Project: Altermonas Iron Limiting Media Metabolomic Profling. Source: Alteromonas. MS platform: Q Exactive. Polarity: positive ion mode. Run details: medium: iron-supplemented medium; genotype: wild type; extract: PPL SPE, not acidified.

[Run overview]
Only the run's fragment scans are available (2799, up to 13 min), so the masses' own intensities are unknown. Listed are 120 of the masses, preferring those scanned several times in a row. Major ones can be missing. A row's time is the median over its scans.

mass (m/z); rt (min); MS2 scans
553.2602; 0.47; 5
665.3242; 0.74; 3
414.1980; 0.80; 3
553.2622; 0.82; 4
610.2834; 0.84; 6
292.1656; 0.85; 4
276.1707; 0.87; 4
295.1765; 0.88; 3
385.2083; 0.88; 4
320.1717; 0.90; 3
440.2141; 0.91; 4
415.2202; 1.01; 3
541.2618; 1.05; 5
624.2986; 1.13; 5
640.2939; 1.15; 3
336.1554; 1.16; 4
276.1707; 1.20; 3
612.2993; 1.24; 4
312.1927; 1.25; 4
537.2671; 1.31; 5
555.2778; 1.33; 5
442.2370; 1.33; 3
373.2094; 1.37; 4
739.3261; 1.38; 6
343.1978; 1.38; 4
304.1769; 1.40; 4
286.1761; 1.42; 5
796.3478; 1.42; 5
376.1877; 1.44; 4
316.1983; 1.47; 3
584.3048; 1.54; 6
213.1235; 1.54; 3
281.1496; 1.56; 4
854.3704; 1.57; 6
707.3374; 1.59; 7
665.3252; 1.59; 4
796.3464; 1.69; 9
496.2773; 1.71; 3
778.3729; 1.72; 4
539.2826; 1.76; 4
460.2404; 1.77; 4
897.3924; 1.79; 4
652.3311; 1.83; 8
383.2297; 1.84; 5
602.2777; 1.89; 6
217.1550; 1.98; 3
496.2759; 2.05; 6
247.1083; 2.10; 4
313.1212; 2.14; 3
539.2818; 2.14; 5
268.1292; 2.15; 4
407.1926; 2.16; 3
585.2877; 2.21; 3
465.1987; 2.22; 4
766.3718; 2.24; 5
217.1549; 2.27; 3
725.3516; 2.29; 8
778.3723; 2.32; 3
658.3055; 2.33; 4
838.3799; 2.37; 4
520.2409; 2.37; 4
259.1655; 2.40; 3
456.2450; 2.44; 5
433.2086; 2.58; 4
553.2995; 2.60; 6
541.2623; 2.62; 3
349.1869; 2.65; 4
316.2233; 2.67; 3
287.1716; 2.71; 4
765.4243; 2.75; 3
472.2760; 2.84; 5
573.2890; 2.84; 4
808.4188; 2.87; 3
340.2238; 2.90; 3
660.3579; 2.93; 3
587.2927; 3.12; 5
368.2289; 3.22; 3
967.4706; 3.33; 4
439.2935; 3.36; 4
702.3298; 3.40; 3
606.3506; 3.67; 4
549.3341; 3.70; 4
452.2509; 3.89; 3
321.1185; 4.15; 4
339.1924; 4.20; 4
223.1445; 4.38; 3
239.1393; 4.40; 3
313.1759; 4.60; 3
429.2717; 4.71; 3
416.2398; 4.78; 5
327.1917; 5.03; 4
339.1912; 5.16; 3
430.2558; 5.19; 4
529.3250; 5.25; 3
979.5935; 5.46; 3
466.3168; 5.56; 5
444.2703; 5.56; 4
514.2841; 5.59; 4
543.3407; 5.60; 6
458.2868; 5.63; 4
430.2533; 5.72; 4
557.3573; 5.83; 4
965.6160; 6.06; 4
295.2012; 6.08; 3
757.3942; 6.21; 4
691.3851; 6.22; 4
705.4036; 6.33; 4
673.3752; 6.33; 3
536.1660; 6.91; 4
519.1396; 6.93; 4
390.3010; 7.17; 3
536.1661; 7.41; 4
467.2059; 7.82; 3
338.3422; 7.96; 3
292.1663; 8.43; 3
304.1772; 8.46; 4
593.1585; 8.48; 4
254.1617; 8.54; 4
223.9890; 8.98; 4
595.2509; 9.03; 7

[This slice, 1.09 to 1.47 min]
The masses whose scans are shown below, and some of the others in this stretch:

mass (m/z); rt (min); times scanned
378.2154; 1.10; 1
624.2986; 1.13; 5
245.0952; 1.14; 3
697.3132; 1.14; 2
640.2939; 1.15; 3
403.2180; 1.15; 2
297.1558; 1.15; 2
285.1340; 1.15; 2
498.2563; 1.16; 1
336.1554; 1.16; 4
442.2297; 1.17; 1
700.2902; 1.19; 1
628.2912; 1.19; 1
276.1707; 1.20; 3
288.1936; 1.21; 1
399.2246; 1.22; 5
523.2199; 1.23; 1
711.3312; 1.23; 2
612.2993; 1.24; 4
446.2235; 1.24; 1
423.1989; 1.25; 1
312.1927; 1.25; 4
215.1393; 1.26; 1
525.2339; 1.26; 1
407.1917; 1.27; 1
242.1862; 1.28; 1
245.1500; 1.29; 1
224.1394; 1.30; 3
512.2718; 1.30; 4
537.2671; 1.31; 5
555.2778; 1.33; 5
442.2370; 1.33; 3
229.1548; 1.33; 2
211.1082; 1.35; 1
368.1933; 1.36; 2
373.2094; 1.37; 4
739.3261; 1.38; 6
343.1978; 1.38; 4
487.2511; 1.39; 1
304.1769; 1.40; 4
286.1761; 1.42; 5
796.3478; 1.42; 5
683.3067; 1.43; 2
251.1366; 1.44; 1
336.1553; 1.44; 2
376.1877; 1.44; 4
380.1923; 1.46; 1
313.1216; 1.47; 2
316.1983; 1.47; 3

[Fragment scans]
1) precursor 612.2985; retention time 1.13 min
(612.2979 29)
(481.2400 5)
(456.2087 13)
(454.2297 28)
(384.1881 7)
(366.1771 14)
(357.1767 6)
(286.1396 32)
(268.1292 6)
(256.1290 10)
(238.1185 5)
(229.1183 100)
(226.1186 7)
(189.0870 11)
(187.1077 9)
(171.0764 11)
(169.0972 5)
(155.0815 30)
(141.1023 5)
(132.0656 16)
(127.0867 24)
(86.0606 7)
Ion C26H42N7O10+, likely [M+H]+ of C26H41N7O10; structure open. Estimated probability 0.98.
Annotated peaks:
  86.0606 C4H8NO+
  127.0867 C6H11N2O+
  132.0656 C5H10NO3+
  141.1023 C7H13N2O+
  155.0815 C7H11N2O2+
  169.0972 C8H13N2O2+
  171.0764 C7H11N2O3+
  187.1077 C8H15N2O3+
  189.0870 C7H13N2O4+
  226.1186 C10H16N3O3+
  229.1183 C10H17N2O4+
  238.1185 C11H16N3O3+
  256.1290 C11H18N3O4+
  286.1396 C12H20N3O5+
  454.2297 C20H32N5O7+
  456.2087 C19H30N5O8+
  481.2400 C21H33N6O7+
  612.2979 C26H42N7O10+ (precursor)

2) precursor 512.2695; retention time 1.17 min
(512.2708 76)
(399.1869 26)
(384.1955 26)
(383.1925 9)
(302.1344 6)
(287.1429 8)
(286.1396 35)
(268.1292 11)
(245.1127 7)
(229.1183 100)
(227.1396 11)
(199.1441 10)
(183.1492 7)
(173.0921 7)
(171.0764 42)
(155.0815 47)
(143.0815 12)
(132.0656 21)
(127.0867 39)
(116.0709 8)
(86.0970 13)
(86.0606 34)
Ion C23H38N5O8+, likely [M+H]+ of C23H37N5O8; structure open. Estimated probability 0.98.
Annotated peaks:
  86.0606 C4H8NO+
  86.0970 C5H12N+
  116.0709 C5H10NO2+
  127.0867 C6H11N2O+
  132.0656 C5H10NO3+
  143.0815 C6H11N2O2+
  155.0815 C7H11N2O2+
  171.0764 C7H11N2O3+
  173.0921 C7H13N2O3+
  183.1492 C10H19N2O+
  199.1441 C10H19N2O2+
  227.1396 C11H19N2O3+
  229.1183 C10H17N2O4+
  245.1127 C10H17N2O5+
  268.1292 C12H18N3O4+
  286.1396 C12H20N3O5+
  302.1344 C12H20N3O6+
  383.1925 C17H27N4O6+
  399.1869 C17H27N4O7+
  512.2708 C23H38N5O8+ (precursor)

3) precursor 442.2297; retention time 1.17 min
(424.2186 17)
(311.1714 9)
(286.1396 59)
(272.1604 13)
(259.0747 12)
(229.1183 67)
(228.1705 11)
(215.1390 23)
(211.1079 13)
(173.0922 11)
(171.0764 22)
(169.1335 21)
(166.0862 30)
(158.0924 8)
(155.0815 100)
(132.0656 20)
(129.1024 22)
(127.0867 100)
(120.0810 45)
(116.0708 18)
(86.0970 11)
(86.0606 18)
Losses from the precursor: H2O to 424.2186. Low-mass fragments fit 173.0922 C7H13N2O3+, 171.0764 C7H11N2O3+, 158.0924 C6H12N3O2+, 132.0656 C5H10NO3+, 120.0810 C8H10N+, 116.0708 C5H10NO2+, 86.0970 C5H12N+, 86.0606 C4H8NO+. Candidate ion formulas, none certain: C19H32N5O7+ 0.38. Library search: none.

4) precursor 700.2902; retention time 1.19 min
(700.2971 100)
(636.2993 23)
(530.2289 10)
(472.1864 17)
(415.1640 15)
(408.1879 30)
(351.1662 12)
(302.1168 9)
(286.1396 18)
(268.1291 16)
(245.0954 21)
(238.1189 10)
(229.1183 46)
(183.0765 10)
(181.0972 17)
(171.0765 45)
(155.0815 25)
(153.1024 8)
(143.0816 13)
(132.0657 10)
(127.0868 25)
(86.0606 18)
Low-mass fragments fit 171.0765 C7H11N2O3+, 143.0816 C6H11N2O2+, 132.0657 C5H10NO3+, 127.0868 C6H11N2O+, 86.0606 C4H8NO+. No confident formula. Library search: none.

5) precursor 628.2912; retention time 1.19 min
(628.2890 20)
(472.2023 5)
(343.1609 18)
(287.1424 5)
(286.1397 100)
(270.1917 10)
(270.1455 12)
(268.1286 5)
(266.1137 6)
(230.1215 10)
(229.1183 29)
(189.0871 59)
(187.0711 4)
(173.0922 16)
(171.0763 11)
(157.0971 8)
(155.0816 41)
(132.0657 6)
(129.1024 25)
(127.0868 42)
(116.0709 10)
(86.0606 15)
Low-mass fragments fit 173.0922 C7H13N2O3+, 171.0763 C7H11N2O3+, 132.0657 C5H10NO3+, 129.1024 C6H13N2O+, 127.0868 C6H11N2O+, 116.0709 C5H10NO2+, 86.0606 C4H8NO+. No confident formula. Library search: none.

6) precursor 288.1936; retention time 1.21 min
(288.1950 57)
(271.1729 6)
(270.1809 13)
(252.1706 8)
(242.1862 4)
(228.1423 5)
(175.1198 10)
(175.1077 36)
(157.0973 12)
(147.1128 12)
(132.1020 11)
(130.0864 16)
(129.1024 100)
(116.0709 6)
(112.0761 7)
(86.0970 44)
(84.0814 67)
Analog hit: H-Lys-Leu-OH | CC(C)CC(NC(=O)C(N)CCCCN)C(=O)O | [M+H]+ | delta +27.9949 | +CO. That gives C13H25N3O4 ([M+H]+). The scaffold is a hypothesis.
Annotated peaks:
  84.0814 C5H10N+
  86.0970 C5H12N+
  112.0761 C6H10NO+
  129.1024 C6H13N2O+
  130.0864 C6H12NO2+
  132.1020 C6H14NO2+
  147.1128 C6H15N2O2+
  157.0973 C7H13N2O2+
  175.1077 C7H15N2O3+
  242.1862 C12H24N3O2+ (loss of CH2O2)
  270.1809 C13H24N3O3+ (loss of H2O)
  288.1950 C13H26N3O4+ (precursor)

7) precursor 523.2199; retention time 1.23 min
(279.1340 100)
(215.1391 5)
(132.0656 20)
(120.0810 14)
Low-mass fragments fit 132.0656 C5H10NO3+, 120.0810 C8H10N+. No confident formula. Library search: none.

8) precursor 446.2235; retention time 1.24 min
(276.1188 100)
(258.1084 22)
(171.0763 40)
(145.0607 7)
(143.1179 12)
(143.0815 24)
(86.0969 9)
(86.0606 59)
Ion C18H32N5O8+, likely [M+H]+ of C18H31N5O8; structure open. Estimated probability 0.99.
Annotated peaks:
  86.0606 C4H8NO+
  86.0969 C5H12N+
  143.0815 C6H11N2O2+
  143.1179 C7H15N2O+
  145.0607 C5H9N2O3+
  171.0763 C7H11N2O3+
  258.1084 C10H16N3O5+
  276.1188 C10H18N3O6+
Structure candidates for C18H31N5O8 [M+H]+, most likely first:
  0.07 CC(C)CC(NC(=O)CN)C(=O)N1CC(O)CC1C(=O)NCC(=O)NC(CO)C(=O)O (in silico)
  0.04 CCC(C)C(NC(=O)CN)C(=O)N1CC(O)CC1C(=O)NCC(=O)NC(CO)C(=O)O (in silico)
  0.89 something else

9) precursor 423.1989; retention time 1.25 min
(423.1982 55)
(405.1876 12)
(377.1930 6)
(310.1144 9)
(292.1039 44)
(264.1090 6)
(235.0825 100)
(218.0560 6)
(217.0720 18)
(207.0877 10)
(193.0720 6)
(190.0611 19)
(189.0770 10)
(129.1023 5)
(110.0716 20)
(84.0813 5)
Ion formula probably C18H27N6O6+. Estimated probability 0.68.
Annotated peaks:
  84.0813 C5H10N+
  110.0716 C5H8N3+
  129.1023 C6H13N2O+
  190.0611 C9H8N3O2+
  193.0720 C8H9N4O2+
  218.0560 C10H8N3O3+
  235.0825 C10H11N4O3+
  264.1090 C11H14N5O3+
  292.1039 C12H14N5O4+
  310.1144 C12H16N5O5+
  377.1930 C17H25N6O4+ (loss of CH2O2)
  405.1876 C18H25N6O5+ (loss of H2O)
  423.1982 C18H27N6O6+ (precursor)

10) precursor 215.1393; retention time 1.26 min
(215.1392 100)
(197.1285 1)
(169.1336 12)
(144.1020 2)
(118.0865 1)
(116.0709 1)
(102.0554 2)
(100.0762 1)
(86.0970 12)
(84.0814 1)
The ion is C10H19N2O3+. Estimated probability 0.99. Likely class: Carboxylic acids and derivatives.
Annotated peaks:
  84.0814 C5H10N+
  86.0970 C5H12N+
  100.0762 C5H10NO+
  102.0554 C4H8NO2+
  116.0709 C5H10NO2+ (loss of C5H9NO)
  118.0865 C5H12NO2+ (loss of C5H7NO)
  144.1020 C7H14NO2+ (loss of C3H5NO)
  169.1336 C9H17N2O+ (loss of CH2O2)
  197.1285 C10H17N2O2+ (loss of H2O)
  215.1392 C10H19N2O3+ (precursor)

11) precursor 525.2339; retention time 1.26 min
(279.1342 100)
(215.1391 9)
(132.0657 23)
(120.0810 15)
Low-mass fragments fit 132.0657 C5H10NO3+, 120.0810 C8H10N+. No confident formula. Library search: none.

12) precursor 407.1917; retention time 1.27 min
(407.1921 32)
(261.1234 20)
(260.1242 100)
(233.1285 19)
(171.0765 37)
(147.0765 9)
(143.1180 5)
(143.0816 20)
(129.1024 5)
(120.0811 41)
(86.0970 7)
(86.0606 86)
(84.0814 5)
Ion C19H27N4O6+, likely [M+H]+ of C19H26N4O6; structure open. Estimated probability 1.00. Likely class: Carboxylic acids and derivatives.
Annotated peaks:
  84.0814 C5H10N+
  86.0606 C4H8NO+
  86.0970 C5H12N+
  120.0811 C8H10N+
  129.1024 C6H13N2O+
  143.0816 C6H11N2O2+
  143.1180 C7H15N2O+
  147.0765 C5H11N2O3+
  171.0765 C7H11N2O3+
  233.1285 C13H17N2O2+
  260.1242 C10H18N3O5+
  261.1234 C14H17N2O3+
  407.1921 C19H27N4O6+ (precursor)
Structure candidates for C19H26N4O6 [M+H]+, most likely first:
  0.20 CC(NC(=O)CNC(=O)C1CC(O)CN1C(=O)C(N)Cc1ccccc1)C(=O)O (in silico)
  0.80 something else

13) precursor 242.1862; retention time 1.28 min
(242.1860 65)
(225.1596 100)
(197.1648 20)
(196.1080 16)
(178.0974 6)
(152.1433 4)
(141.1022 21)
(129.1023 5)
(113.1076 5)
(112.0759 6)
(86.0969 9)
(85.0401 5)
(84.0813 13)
Ion C12H24N3O2+, likely [M+H]+ of C12H23N3O2; structure open. Estimated probability 0.73.
Annotated peaks:
  84.0813 C5H10N+
  85.0401 C3H5N2O+
  86.0969 C5H12N+
  112.0759 C6H10NO+
  113.1076 C6H13N2+
  129.1023 C6H13N2O+
  141.1022 C7H13N2O+
  152.1433 C10H18N+ (loss of C2H6N2O2)
  197.1648 C11H21N2O+ (loss of CH3NO)
  225.1596 C12H21N2O2+ (loss of NH3)
  242.1860 C12H24N3O2+ (precursor)
Structure candidates for C12H23N3O2 [M+H]+, most likely first:
  0.23 3-(4-aminobutyl)-6-(2-methylpropyl)piperazine-2,5-dione, CC(C)CC1NC(=O)C(CCCCN)NC1=O
  0.10 3-(4-aminobutyl)-6-[(2S)-butan-2-yl]piperazine-2,5-dione, CCC(C)C1NC(=O)C(CCCCN)NC1=O (in silico)
  0.67 something else

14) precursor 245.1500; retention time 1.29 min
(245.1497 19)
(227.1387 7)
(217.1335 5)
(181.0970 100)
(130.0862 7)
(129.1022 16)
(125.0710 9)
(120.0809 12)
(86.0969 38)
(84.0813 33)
Ion C11H21N2O4+, likely [M+H]+ of C11H20N2O4; structure open. Estimated probability 0.92.
Annotated peaks:
  84.0813 C5H10N+
  86.0969 C5H12N+
  120.0809 C8H10N+
  125.0710 C6H9N2O+
  129.1022 C6H13N2O+
  130.0862 C6H12NO2+
  181.0970 C9H13N2O2+
  227.1387 C11H19N2O3+ (loss of H2O)
  245.1497 C11H21N2O4+ (precursor)

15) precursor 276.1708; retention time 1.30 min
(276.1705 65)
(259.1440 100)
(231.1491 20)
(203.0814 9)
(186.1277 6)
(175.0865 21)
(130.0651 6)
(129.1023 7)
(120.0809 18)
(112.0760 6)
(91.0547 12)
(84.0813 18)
The ion is C15H22N3O2+. Estimated probability 1.00. Likely class: Carboxylic acids and derivatives.
Annotated peaks:
  84.0813 C5H10N+
  91.0547 C7H7+
  112.0760 C6H10NO+
  120.0809 C8H10N+
  129.1023 C6H13N2O+
  130.0651 C9H8N+
  175.0865 C10H11N2O+
  186.1277 C13H16N+ (loss of C2H6N2O2)
  203.0814 C11H11N2O2+ (loss of C4H11N)
  231.1491 C14H19N2O+ (loss of CH3NO)
  259.1440 C15H19N2O2+ (loss of NH3)
  276.1705 C15H22N3O2+ (precursor)
Structure candidates for C15H21N3O2 [M+H]+, most likely first:
  0.41 3-(4-aminobutyl)-6-benzylpiperazine-2,5-dione, NCCCCC1NC(=O)C(Cc2ccccc2)NC1=O
  0.59 something else

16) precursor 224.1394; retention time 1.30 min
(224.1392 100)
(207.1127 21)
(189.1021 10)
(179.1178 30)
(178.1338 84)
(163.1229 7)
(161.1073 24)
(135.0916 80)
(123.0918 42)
Ion C11H18N3O2+, likely [M+H]+ of C11H17N3O2; structure open. Estimated probability 0.93.
Annotated peaks:
  123.0918 C7H11N2+
  135.0916 C8H11N2+ (loss of C3H7NO2)
  161.1073 C10H13N2+ (loss of CH5NO2)
  163.1229 C10H15N2+ (loss of CH3NO2)
  178.1338 C10H16N3+ (loss of CH2O2)
  179.1178 C10H15N2O+ (loss of CH3NO)
  189.1021 C11H13N2O+ (loss of H2O + NH3)
  207.1127 C11H15N2O2+ (loss of NH3)
  224.1392 C11H18N3O2+ (precursor)

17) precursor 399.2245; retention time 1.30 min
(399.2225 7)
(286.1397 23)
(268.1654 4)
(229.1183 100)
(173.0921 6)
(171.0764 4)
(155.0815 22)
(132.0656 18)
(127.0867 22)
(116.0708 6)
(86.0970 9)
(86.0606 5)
Ion C18H31N4O6+, likely [M+H]+ of C18H30N4O6; structure open. Estimated probability 0.98. Likely class: Polypeptides.
Annotated peaks:
  86.0606 C4H8NO+
  86.0970 C5H12N+
  116.0708 C5H10NO2+
  127.0867 C6H11N2O+
  132.0656 C5H10NO3+
  155.0815 C7H11N2O2+
  171.0764 C7H11N2O3+
  173.0921 C7H13N2O3+
  229.1183 C10H17N2O4+
  268.1654 C13H22N3O3+
  286.1397 C12H20N3O5+
  399.2225 C18H31N4O6+ (precursor)

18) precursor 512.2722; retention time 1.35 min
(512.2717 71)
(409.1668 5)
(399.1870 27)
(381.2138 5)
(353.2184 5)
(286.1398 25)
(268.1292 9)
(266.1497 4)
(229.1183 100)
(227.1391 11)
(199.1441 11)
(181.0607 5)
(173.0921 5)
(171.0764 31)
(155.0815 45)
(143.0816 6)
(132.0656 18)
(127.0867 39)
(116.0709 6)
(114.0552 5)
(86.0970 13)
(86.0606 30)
Ion C23H38N5O8+, likely [M+H]+ of C23H37N5O8; structure open. Estimated probability 0.99.
Annotated peaks:
  86.0606 C4H8NO+
  86.0970 C5H12N+
  114.0552 C5H8NO2+
  116.0709 C5H10NO2+
  127.0867 C6H11N2O+
  132.0656 C5H10NO3+
  143.0816 C6H11N2O2+
  155.0815 C7H11N2O2+
  171.0764 C7H11N2O3+
  173.0921 C7H13N2O3+
  181.0607 C8H9N2O3+
  199.1441 C10H19N2O2+
  227.1391 C11H19N2O3+
  229.1183 C10H17N2O4+
  266.1497 C13H20N3O3+
  268.1292 C12H18N3O4+
  286.1398 C12H20N3O5+
  381.2138 C18H29N4O5+
  399.1870 C17H27N4O7+
  512.2717 C23H38N5O8+ (precursor)

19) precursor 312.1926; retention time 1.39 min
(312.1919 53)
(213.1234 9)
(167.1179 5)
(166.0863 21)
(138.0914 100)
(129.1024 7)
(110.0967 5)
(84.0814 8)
Ion formula probably C15H26N3O4+. Estimated probability 0.58.
Annotated peaks:
  84.0814 C5H10N+
  110.0967 C7H12N+
  129.1024 C6H13N2O+
  138.0914 C8H12NO+
  166.0863 C9H12NO2+
  167.1179 C9H15N2O+
  213.1234 C10H17N2O3+ (loss of C5H9NO)
  312.1919 C15H26N3O4+ (precursor)
Structure candidates for C15H25N3O4 [M+H]+, most likely first:
  0.12 NCCCCC(NC(=O)C1CCCN1C(=O)C1CC1)C(=O)O (in silico)
  0.88 something else

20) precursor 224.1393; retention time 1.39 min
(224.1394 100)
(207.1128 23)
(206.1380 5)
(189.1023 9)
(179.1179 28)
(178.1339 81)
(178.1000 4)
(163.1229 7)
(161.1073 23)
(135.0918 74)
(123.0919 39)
Ion C11H18N3O2+, likely [M+H]+ of C11H17N3O2; structure open. Estimated probability 0.93.
Annotated peaks:
  123.0919 C7H11N2+
  135.0918 C8H11N2+ (loss of C3H7NO2)
  161.1073 C10H13N2+ (loss of CH5NO2)
  163.1229 C10H15N2+ (loss of CH3NO2)
  178.1339 C10H16N3+ (loss of CH2O2)
  179.1179 C10H15N2O+ (loss of CH3NO)
  189.1023 C11H13N2O+ (loss of H2O + NH3)
  207.1128 C11H15N2O2+ (loss of NH3)
  224.1394 C11H18N3O2+ (precursor)

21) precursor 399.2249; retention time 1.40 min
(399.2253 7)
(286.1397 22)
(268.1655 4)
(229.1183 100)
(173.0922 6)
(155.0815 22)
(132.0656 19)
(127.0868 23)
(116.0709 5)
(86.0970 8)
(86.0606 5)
Ion C18H31N4O6+, likely [M+H]+ of C18H30N4O6; structure open. Estimated probability 0.98. Likely class: Polypeptides.
Annotated peaks:
  86.0606 C4H8NO+
  86.0970 C5H12N+
  116.0709 C5H10NO2+
  127.0868 C6H11N2O+
  132.0656 C5H10NO3+
  155.0815 C7H11N2O2+
  173.0922 C7H13N2O3+
  229.1183 C10H17N2O4+
  268.1655 C13H22N3O3+
  286.1397 C12H20N3O5+
  399.2253 C18H31N4O6+ (precursor)

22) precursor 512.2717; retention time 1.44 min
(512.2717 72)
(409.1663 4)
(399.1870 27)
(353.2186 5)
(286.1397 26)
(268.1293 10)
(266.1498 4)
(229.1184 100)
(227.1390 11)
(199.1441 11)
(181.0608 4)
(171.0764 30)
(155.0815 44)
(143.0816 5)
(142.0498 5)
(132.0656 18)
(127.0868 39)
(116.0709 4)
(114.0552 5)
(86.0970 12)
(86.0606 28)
Ion C23H38N5O8+, likely [M+H]+ of C23H37N5O8; structure open. Estimated probability 0.99.
Annotated peaks:
  86.0606 C4H8NO+
  86.0970 C5H12N+
  114.0552 C5H8NO2+
  116.0709 C5H10NO2+
  127.0868 C6H11N2O+
  132.0656 C5H10NO3+
  142.0498 C6H8NO3+
  143.0816 C6H11N2O2+
  155.0815 C7H11N2O2+
  171.0764 C7H11N2O3+
  181.0608 C8H9N2O3+
  199.1441 C10H19N2O2+
  227.1390 C11H19N2O3+
  229.1184 C10H17N2O4+
  266.1498 C13H20N3O3+
  268.1293 C12H18N3O4+
  286.1397 C12H20N3O5+
  399.1870 C17H27N4O7+
  512.2717 C23H38N5O8+ (precursor)

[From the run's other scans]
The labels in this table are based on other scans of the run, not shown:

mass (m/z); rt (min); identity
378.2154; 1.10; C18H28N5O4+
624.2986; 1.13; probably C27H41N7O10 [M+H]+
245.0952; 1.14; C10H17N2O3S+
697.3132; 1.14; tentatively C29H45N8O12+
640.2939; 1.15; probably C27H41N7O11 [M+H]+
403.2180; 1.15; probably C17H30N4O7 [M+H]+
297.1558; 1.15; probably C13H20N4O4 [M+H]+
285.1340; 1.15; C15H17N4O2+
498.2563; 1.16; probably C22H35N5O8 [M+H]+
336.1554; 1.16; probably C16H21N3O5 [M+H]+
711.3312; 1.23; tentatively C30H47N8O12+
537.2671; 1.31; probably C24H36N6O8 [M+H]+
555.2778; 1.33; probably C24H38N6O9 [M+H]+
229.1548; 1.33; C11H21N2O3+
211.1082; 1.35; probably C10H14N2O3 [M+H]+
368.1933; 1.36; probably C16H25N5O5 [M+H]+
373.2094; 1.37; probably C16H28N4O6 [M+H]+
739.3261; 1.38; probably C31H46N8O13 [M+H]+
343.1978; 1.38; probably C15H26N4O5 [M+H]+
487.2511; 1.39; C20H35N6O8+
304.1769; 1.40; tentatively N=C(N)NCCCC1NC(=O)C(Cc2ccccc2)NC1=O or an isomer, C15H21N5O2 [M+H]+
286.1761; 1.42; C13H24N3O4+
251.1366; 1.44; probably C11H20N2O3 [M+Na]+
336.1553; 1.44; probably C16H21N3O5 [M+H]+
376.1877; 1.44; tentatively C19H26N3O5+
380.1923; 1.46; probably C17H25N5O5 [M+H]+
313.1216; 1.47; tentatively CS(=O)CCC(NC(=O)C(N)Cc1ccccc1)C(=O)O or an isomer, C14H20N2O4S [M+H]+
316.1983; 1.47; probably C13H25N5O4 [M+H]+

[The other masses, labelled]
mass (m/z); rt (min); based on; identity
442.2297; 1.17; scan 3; unlabelled
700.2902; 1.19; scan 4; unlabelled
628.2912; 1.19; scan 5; unlabelled
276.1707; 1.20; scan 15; C15H22N3O2+
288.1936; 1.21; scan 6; probably C13H25N3O4 [M+H]+
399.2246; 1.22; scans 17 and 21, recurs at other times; probably C18H30N4O6 [M+H]+ (perhaps background, or a peak's tail)
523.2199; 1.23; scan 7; unlabelled
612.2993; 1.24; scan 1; probably C26H41N7O10 [M+H]+
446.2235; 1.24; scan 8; probably C18H31N5O8 [M+H]+
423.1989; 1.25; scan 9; tentatively C18H27N6O6+
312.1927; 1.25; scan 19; tentatively C15H26N3O4+
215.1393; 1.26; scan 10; C10H19N2O3+
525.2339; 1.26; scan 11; unlabelled
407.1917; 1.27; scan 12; probably C19H26N4O6 [M+H]+
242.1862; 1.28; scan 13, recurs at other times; probably C12H23N3O2 [M+H]+ (perhaps background, or a peak's tail)
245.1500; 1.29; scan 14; probably C11H20N2O4 [M+H]+
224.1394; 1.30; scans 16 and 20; probably C11H17N3O2 [M+H]+
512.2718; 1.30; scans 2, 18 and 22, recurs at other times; probably C23H37N5O8 [M+H]+ (perhaps background, or a peak's tail)
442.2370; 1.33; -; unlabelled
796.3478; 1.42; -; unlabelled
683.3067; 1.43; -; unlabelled